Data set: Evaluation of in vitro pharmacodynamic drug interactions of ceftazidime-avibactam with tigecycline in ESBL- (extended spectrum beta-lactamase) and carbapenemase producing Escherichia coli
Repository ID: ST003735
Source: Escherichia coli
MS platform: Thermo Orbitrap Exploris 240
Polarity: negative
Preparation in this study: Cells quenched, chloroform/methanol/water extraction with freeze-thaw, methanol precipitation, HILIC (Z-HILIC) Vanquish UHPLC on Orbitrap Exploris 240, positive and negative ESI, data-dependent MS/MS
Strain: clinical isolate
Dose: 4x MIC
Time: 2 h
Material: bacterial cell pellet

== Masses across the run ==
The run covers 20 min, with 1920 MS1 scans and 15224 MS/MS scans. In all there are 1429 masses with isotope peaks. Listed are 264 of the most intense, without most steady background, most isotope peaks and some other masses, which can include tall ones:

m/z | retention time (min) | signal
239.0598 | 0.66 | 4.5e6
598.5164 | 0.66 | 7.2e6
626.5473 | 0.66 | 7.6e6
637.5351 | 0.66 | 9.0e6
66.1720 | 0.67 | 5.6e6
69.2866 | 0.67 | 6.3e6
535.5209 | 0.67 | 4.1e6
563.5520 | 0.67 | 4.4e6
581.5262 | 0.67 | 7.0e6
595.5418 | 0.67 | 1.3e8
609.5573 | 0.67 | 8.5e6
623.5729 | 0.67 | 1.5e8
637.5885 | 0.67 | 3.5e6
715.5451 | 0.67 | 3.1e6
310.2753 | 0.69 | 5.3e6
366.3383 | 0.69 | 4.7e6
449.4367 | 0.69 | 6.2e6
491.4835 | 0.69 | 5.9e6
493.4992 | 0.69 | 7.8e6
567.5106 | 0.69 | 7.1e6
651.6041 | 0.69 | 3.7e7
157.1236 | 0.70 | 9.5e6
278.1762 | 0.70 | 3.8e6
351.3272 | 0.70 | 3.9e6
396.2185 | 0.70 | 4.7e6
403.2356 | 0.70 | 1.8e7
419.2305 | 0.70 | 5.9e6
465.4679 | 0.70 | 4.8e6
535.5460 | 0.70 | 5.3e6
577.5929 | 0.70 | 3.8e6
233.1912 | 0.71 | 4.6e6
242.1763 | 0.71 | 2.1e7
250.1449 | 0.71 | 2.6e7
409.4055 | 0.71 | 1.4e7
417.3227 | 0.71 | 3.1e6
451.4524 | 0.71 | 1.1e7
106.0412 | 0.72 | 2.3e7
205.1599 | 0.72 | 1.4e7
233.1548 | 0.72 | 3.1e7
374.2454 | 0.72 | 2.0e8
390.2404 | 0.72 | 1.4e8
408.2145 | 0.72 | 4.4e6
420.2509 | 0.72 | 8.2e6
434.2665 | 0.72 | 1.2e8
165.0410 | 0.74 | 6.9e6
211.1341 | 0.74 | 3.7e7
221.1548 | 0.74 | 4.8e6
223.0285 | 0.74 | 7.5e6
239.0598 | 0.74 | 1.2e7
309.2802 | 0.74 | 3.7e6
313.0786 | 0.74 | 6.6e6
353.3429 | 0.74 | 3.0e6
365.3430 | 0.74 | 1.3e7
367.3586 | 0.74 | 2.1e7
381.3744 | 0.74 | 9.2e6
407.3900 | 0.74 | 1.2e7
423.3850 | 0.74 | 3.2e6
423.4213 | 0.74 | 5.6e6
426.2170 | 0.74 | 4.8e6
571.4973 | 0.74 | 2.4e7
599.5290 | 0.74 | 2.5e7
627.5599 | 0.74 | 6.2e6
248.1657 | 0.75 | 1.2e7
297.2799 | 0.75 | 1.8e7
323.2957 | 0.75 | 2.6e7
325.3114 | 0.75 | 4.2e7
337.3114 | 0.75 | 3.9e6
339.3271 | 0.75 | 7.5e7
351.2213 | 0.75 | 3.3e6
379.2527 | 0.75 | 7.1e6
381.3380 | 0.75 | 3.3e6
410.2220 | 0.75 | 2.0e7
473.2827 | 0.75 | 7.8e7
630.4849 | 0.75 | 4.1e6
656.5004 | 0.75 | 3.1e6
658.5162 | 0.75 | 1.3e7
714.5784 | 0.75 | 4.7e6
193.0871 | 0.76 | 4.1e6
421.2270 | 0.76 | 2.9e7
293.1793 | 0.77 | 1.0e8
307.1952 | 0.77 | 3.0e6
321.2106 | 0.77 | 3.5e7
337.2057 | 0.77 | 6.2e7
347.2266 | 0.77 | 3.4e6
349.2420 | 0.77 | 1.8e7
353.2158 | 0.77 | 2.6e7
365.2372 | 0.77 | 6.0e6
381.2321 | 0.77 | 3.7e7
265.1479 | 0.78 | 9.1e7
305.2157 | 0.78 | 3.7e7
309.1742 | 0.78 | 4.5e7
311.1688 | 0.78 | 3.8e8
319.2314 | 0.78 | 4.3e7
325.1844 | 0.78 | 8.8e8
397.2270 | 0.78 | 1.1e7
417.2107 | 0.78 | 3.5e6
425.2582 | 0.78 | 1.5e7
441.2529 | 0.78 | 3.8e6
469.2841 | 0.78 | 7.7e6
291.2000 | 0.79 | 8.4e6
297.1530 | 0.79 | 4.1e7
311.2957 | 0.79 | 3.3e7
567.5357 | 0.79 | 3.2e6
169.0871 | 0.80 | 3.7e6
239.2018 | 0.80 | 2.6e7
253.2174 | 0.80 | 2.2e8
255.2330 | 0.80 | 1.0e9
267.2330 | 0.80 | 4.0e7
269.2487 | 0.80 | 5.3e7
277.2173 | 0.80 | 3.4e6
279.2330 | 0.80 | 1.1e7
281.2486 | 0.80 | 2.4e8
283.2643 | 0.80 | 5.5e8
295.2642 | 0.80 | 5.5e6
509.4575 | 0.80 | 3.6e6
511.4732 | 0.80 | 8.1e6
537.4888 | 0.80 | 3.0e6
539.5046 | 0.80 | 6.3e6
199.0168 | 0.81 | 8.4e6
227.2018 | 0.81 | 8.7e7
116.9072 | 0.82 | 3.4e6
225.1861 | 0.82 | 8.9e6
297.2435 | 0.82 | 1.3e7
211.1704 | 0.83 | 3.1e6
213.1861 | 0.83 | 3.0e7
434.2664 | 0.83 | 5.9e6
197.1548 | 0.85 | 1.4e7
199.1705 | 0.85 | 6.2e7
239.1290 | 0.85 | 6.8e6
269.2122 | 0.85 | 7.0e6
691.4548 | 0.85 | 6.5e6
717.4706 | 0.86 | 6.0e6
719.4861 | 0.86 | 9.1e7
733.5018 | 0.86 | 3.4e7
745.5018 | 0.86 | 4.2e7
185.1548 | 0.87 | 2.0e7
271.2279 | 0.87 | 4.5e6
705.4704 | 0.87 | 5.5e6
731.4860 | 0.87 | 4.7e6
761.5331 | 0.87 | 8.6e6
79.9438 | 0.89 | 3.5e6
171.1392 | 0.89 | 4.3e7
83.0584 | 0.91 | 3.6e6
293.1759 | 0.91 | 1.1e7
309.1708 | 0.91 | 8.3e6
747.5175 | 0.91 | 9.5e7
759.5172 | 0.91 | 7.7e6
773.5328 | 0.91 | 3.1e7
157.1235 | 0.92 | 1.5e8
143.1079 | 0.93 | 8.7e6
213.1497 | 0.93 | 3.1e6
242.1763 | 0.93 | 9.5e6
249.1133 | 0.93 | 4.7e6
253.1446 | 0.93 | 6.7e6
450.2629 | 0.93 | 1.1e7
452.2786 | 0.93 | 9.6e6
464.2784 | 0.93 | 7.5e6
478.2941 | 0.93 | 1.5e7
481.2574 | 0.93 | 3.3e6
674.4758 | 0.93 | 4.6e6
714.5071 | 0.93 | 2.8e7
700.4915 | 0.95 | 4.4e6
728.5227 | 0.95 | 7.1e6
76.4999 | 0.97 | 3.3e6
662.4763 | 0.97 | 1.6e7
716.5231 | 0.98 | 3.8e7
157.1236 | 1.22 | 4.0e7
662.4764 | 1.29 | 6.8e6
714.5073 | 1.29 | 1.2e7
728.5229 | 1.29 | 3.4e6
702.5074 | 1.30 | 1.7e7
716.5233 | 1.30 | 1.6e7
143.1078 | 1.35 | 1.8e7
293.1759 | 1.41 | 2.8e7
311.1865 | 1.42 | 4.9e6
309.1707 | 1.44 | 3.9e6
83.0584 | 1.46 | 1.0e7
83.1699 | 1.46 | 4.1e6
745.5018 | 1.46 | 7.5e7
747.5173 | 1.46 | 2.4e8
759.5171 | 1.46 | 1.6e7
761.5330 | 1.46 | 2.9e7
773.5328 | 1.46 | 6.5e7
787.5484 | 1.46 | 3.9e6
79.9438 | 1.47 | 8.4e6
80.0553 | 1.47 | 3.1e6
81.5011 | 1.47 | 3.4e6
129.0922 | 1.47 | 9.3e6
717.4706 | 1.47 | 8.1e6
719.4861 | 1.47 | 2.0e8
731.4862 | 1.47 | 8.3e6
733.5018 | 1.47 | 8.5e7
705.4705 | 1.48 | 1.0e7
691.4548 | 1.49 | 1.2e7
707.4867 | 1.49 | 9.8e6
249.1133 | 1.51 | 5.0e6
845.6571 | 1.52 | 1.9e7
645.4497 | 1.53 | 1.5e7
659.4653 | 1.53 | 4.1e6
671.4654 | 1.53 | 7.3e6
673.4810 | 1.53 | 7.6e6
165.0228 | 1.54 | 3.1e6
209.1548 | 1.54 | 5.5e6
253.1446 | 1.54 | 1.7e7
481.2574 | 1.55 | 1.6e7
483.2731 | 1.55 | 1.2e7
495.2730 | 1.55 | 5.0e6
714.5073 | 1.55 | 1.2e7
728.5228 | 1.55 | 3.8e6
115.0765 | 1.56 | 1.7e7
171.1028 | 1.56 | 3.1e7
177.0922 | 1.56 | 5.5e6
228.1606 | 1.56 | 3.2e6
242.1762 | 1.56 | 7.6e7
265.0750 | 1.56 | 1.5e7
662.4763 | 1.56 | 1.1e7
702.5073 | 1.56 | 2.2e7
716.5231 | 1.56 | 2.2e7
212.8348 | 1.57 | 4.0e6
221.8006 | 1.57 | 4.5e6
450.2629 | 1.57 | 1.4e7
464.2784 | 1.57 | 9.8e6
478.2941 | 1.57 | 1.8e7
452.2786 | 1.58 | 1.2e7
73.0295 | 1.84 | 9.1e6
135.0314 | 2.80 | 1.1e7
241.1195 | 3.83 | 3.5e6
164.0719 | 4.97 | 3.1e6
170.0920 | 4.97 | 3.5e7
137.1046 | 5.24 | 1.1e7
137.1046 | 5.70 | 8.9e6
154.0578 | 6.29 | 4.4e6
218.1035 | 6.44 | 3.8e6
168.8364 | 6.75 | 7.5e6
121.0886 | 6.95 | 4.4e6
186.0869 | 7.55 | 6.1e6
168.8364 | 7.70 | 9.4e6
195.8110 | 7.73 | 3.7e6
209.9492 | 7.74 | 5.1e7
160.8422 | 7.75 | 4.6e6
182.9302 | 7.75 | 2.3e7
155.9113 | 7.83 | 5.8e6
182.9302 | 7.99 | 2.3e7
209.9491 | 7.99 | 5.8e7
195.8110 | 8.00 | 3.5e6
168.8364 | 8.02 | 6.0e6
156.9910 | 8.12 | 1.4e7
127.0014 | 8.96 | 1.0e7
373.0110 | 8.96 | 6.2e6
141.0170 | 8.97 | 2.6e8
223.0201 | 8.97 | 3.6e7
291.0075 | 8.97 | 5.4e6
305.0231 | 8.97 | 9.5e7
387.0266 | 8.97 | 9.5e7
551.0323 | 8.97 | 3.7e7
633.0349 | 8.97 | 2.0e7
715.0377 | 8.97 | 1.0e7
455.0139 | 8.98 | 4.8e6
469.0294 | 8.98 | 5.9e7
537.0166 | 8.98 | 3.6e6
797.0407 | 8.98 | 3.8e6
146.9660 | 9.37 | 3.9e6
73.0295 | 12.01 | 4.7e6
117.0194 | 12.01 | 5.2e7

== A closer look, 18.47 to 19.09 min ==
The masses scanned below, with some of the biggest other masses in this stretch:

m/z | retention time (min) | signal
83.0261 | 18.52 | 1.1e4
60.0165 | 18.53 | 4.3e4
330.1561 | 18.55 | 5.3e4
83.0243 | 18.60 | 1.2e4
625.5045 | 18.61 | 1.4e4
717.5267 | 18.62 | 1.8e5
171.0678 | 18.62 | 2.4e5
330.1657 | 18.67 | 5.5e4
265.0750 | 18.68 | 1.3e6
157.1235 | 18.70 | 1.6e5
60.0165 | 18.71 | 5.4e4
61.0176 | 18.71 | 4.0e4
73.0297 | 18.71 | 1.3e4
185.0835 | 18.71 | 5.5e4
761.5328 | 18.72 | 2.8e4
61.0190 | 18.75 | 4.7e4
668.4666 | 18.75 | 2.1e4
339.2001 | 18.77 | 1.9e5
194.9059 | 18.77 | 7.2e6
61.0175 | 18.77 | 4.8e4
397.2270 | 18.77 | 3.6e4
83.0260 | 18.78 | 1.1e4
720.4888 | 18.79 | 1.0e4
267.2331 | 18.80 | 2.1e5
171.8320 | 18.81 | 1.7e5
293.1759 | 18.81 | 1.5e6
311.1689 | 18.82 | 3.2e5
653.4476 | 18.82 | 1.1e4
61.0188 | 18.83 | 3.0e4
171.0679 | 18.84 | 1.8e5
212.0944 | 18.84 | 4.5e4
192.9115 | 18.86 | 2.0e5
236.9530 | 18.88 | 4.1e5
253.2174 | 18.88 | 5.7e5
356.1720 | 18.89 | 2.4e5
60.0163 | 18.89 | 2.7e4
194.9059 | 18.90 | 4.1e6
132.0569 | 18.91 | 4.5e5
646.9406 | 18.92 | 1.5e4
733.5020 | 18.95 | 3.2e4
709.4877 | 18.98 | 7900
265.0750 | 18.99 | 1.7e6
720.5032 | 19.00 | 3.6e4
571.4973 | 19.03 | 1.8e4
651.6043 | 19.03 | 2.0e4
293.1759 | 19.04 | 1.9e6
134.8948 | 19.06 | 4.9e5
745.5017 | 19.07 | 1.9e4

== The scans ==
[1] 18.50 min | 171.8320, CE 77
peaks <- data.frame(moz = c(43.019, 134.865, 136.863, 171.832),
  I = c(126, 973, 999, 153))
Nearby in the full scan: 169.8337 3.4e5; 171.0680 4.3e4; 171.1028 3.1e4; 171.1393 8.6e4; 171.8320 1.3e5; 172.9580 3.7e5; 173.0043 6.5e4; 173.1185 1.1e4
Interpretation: Likely inorganic or metal-containing ion. This scan alone may not settle the call.

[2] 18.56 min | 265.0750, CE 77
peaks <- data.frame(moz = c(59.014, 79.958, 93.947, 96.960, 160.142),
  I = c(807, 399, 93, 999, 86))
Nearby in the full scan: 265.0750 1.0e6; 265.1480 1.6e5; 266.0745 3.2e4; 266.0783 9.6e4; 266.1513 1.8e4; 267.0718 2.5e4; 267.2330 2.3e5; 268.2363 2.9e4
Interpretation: Ion C10H17O6S-, likely [M-H]- of C10H18O6S; structure open. This scan alone may not settle the call.
Peak formulas, by exact mass:
59.014 = C2H3O2-
96.960 = HO4S-

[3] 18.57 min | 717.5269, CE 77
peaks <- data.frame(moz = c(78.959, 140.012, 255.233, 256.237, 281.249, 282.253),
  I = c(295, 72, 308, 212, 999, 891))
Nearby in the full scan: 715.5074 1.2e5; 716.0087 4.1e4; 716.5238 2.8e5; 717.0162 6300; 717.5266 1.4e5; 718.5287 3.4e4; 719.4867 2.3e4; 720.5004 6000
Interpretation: A weak lead: PE 34:1, C39H76NO8P, [M-H]-. What was isolated is the M+1 isotope of that ion.

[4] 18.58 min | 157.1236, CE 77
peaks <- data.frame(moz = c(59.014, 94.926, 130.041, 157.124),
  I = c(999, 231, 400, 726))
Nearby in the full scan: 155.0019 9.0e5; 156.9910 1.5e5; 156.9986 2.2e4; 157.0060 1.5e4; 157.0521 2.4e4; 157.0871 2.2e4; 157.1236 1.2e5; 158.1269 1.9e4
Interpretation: Ion C9H17O2-, likely [M-H]- of C9H18O2; structure open. The spectrum may be mixed.
Possible structures for C9H18O2 [M-H]- (probability):
Heptyl acetate, CCCCCCCOC(C)=O 32%
something else 68%
Peak formulas, by exact mass:
59.014 = C2H3O2- (C7H14 lost)
157.124 = precursor

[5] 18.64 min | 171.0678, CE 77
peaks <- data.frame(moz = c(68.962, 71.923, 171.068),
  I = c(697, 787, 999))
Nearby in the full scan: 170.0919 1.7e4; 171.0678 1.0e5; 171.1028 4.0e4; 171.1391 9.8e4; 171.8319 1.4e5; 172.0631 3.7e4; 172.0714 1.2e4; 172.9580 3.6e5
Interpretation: Ion formula C9H7N4-; adduct and structure open. This scan alone may not settle the call. The spectrum may be mixed.

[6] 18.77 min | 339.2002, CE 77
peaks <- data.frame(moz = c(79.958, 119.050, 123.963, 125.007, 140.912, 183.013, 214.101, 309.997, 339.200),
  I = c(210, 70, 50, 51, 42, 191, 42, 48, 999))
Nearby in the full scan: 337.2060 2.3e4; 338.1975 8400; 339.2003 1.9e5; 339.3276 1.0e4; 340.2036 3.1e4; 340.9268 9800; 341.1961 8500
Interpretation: Likely calcium adduct ion: CaC13H35N2O3S-.

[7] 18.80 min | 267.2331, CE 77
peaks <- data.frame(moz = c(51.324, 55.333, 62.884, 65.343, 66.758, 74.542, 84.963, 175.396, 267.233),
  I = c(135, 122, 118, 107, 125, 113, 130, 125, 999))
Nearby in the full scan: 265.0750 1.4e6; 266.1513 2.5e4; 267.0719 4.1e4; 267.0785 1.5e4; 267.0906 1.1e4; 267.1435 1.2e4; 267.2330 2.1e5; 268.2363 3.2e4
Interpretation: Ion formula probably C17H31O2-. This scan alone may not settle the call.

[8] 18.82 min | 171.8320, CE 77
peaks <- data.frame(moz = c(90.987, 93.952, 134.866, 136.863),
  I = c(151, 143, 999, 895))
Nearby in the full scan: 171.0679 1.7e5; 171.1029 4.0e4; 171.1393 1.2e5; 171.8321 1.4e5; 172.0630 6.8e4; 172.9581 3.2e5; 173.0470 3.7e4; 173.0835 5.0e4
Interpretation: Likely inorganic or metal-containing ion.

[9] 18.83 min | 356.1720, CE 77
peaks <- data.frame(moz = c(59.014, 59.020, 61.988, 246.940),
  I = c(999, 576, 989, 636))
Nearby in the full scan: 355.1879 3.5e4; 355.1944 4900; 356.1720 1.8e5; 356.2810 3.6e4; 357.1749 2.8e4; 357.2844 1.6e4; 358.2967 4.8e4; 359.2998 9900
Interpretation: Ion formula probably C17H26NO7-.
Peak formulas, by exact mass:
59.014 = C2H3O2-

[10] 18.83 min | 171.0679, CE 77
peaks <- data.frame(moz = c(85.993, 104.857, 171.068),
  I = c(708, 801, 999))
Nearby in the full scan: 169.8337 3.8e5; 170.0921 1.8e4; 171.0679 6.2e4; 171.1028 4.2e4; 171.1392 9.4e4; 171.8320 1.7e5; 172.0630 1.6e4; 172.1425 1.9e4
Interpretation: Ion formula probably C9H7N4-. This scan alone may not settle the call. The spectrum may be mixed.

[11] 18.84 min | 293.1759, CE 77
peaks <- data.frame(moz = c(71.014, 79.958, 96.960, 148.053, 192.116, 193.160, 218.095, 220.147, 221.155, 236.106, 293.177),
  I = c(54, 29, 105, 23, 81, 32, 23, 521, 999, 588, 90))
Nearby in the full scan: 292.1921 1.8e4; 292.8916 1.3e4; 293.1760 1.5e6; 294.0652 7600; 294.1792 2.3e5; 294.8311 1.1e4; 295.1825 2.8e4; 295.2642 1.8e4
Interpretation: [M-H]- of C17H26O4; probably CC(C)(C)C1=CC(O)(CCC(=O)O)C=C(C(C)(C)C)C1=O or a near isomer.
Possible structures for C17H26O4 [M-H]- (probability):
CC(C)(C)C1=CC(O)(CCC(=O)O)C=C(C(C)(C)C)C1=O 44%
something else 56%
Peak formulas, by exact mass:
71.014 = C3H3O2-
220.147 = C14H20O2-•
221.155 = C14H21O2- (C3H4O2 lost)
236.106 = C13H16O4-•
293.177 = precursor

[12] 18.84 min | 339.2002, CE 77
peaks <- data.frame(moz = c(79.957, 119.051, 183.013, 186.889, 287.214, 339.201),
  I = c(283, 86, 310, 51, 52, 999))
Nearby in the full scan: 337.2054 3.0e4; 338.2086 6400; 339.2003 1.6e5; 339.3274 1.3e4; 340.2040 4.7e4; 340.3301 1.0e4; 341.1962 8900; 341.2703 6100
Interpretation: Tentative formulas, best first: C19H31O3S- 0.77. If right, neutral C19H32O3S, [M-H]-. If C19H31O3S-: fragments: 183.013 C8H7O3S-, 119.051 C8H7O-. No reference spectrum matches.

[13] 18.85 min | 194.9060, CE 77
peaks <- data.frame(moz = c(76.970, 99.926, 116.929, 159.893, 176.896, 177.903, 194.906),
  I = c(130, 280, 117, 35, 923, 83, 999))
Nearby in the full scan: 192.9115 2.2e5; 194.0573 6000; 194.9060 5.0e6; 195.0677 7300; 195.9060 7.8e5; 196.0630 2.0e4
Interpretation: Likely inorganic or metal-containing ion.

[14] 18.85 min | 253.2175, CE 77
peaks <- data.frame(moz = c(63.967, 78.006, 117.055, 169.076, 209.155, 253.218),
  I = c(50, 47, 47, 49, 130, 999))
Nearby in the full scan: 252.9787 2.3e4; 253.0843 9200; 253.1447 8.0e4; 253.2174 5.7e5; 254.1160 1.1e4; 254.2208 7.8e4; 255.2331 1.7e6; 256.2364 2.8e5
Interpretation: Ion formula C16H29O2-; adduct and structure open. May be an in-source fragment.

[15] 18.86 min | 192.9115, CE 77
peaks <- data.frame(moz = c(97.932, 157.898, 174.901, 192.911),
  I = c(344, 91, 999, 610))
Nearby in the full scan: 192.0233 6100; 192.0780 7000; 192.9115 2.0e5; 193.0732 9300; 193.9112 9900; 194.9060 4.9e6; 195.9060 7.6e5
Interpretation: Likely inorganic or metal-containing ion. This scan alone may not settle the call.

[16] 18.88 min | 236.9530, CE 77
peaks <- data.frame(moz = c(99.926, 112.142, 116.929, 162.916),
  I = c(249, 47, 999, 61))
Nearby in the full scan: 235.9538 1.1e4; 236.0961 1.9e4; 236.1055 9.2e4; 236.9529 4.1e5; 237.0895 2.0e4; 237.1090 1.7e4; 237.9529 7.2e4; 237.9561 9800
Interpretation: Likely metal adduct ion.

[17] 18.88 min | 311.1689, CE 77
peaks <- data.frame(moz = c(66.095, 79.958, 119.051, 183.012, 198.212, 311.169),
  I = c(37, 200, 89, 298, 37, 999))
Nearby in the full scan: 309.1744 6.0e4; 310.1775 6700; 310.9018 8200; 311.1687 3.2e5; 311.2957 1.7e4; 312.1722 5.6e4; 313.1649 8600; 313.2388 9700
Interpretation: Ion C17H27O3S-, likely [M-H]- of C17H28O3S; structure open.
Possible structures for C17H28O3S [M-H]- (probability):
4-undecan-3-ylbenzenesulfonic acid, CCCCCCCCC(CC)c1ccc(S(=O)(=O)O)cc1 18%
4-undecan-6-ylbenzenesulfonic acid, CCCCCC(CCCCC)c1ccc(S(=O)(=O)O)cc1 10%
C11-LAS, CCCCCCC(CCCC)c1ccc(S(=O)(=O)O)cc1 7%
4-undecan-2-ylbenzenesulfonic acid, CCCCCCCCCC(C)c1ccc(S(=O)(=O)O)cc1 4%
something else 61%
Peak formulas, by exact mass:
119.051 = C8H7O-
183.012 = C8H7O3S-
311.169 = precursor

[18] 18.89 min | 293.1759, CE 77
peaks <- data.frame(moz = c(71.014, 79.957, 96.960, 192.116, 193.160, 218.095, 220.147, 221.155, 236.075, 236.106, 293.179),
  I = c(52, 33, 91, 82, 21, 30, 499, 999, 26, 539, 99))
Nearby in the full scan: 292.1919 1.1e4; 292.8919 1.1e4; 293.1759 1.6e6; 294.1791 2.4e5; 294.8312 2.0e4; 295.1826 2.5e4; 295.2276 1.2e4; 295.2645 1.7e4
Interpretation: [M-H]- of C17H26O4; probably CC(C)(C)C1=CC(O)(CCC(=O)O)C=C(C(C)(C)C)C1=O or a near isomer. Class: Prenol lipids.
Possible structures for C17H26O4 [M-H]- (probability):
CC(C)(C)C1=CC(O)(CCC(=O)O)C=C(C(C)(C)C)C1=O 43%
something else 57%
Peak formulas, by exact mass:
71.014 = C3H3O2-
220.147 = C14H20O2-•
221.155 = C14H21O2- (C3H4O2 lost)
236.106 = C13H16O4-•
293.179 = precursor

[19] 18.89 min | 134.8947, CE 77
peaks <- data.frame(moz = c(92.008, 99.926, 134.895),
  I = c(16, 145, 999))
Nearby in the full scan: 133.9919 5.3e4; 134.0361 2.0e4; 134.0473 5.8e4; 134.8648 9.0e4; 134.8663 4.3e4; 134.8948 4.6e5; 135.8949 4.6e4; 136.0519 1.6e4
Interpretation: Likely inorganic or metal-containing ion. This scan alone may not settle the call.

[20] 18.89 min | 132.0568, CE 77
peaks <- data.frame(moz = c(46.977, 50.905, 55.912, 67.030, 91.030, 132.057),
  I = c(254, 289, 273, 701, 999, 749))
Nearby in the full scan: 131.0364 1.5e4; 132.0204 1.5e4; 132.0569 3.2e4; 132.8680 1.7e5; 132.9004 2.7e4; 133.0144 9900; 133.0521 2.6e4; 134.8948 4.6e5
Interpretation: Ion C7H6N3-, likely [M-H]- of C7H7N3; structure open.
Possible structures for C7H7N3 [M-H]- (probability):
3-(cyanomethyl)pentanedinitrile, N#CCC(CC#N)CC#N 6%
imidazo[1,2-a]pyridin-5-amine, Nc1cccc2nccn12 4%
1-(1H-pyrrol-2-yl)imidazole, c1c[nH]c(-n2ccnc2)c1 3%
something else 87%
Peak formulas, by exact mass:
67.030 = C3H3N2- (C4H3N lost)
91.030 = C5H3N2- (C2H3N lost)
132.057 = precursor

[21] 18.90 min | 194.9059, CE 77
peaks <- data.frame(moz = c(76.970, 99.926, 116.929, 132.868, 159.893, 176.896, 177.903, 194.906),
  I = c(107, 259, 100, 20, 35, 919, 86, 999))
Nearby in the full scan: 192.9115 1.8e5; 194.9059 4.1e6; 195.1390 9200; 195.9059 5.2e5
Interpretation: Likely inorganic or metal-containing ion.

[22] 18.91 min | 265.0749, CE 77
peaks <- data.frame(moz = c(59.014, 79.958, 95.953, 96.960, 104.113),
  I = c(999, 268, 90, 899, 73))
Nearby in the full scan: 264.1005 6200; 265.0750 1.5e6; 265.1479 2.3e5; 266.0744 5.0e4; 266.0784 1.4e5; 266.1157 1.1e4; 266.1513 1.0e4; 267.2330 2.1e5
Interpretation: Ion formula probably C10H17O6S-. This scan alone may not settle the call.
Peak formulas, by exact mass:
59.014 = C2H3O2-
96.960 = HO4S-

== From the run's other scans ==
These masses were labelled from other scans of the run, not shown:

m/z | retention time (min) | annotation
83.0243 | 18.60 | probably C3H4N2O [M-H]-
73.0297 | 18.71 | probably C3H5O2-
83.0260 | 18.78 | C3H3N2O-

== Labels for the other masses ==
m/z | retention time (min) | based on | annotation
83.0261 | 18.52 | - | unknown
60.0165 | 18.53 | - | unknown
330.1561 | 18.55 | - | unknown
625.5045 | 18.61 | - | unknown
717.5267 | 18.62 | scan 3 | perhaps an isotope peak of C39H75NO8P-
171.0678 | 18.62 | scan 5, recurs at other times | probably C9H7N4- (the spectrum may be mixed) (perhaps background, or a peak's tail)
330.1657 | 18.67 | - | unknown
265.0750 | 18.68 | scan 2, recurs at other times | probably C10H18O6S [M-H]- (perhaps background, or a peak's tail)
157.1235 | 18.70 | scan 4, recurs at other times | probably C9H18O2 [M-H]- (the spectrum may be mixed) (perhaps background, or a peak's tail)
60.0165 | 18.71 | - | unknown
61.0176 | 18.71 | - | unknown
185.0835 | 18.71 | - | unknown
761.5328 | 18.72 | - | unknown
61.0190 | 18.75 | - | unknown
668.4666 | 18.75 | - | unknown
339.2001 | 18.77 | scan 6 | probably a calcium adduct ion
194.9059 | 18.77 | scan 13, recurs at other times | probably an inorganic or metal-containing ion (perhaps background, or a peak's tail)
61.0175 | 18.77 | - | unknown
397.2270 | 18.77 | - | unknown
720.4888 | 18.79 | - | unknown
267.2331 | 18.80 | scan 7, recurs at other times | tentatively C17H31O2- (perhaps background, or a peak's tail)
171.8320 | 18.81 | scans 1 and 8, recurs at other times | probably an inorganic or metal-containing ion (perhaps background, or a peak's tail)
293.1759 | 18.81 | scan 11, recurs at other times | likely CC(C)(C)C1=CC(O)(CCC(=O)O)C=C(C(C)(C)C)C1=O or an isomer, C17H26O4 [M-H]-, usually a lab contaminant (perhaps background, or a peak's tail)
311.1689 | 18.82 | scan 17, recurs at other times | probably C17H28O3S [M-H]- (perhaps background, or a peak's tail)
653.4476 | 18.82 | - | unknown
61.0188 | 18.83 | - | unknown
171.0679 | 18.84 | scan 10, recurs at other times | tentatively C9H7N4- (the spectrum may be mixed) (perhaps background, or a peak's tail)
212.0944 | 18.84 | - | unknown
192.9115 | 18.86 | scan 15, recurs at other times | probably an inorganic or metal-containing ion (perhaps background, or a peak's tail)
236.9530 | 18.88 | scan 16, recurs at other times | probably a metal adduct ion (perhaps background, or a peak's tail)
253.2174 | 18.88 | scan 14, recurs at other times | probably C16H29O2- (perhaps background, or a peak's tail)
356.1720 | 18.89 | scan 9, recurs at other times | tentatively C17H26NO7- (perhaps background, or a peak's tail)
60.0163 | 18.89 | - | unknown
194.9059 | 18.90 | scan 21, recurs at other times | probably an inorganic or metal-containing ion (perhaps background, or a peak's tail)
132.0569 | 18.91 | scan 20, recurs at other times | probably C7H7N3 [M-H]- (perhaps background, or a peak's tail)
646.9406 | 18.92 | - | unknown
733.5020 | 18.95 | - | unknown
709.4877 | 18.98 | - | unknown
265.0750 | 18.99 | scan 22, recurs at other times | tentatively C10H17O6S- (perhaps background, or a peak's tail)
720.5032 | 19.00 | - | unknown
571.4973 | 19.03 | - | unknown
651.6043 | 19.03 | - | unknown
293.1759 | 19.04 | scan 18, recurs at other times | likely CC(C)(C)C1=CC(O)(CCC(=O)O)C=C(C(C)(C)C)C1=O or an isomer, C17H26O4 [M-H]-, usually a lab contaminant (perhaps background, or a peak's tail)
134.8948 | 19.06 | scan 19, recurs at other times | probably an inorganic or metal-containing ion (perhaps background, or a peak's tail)
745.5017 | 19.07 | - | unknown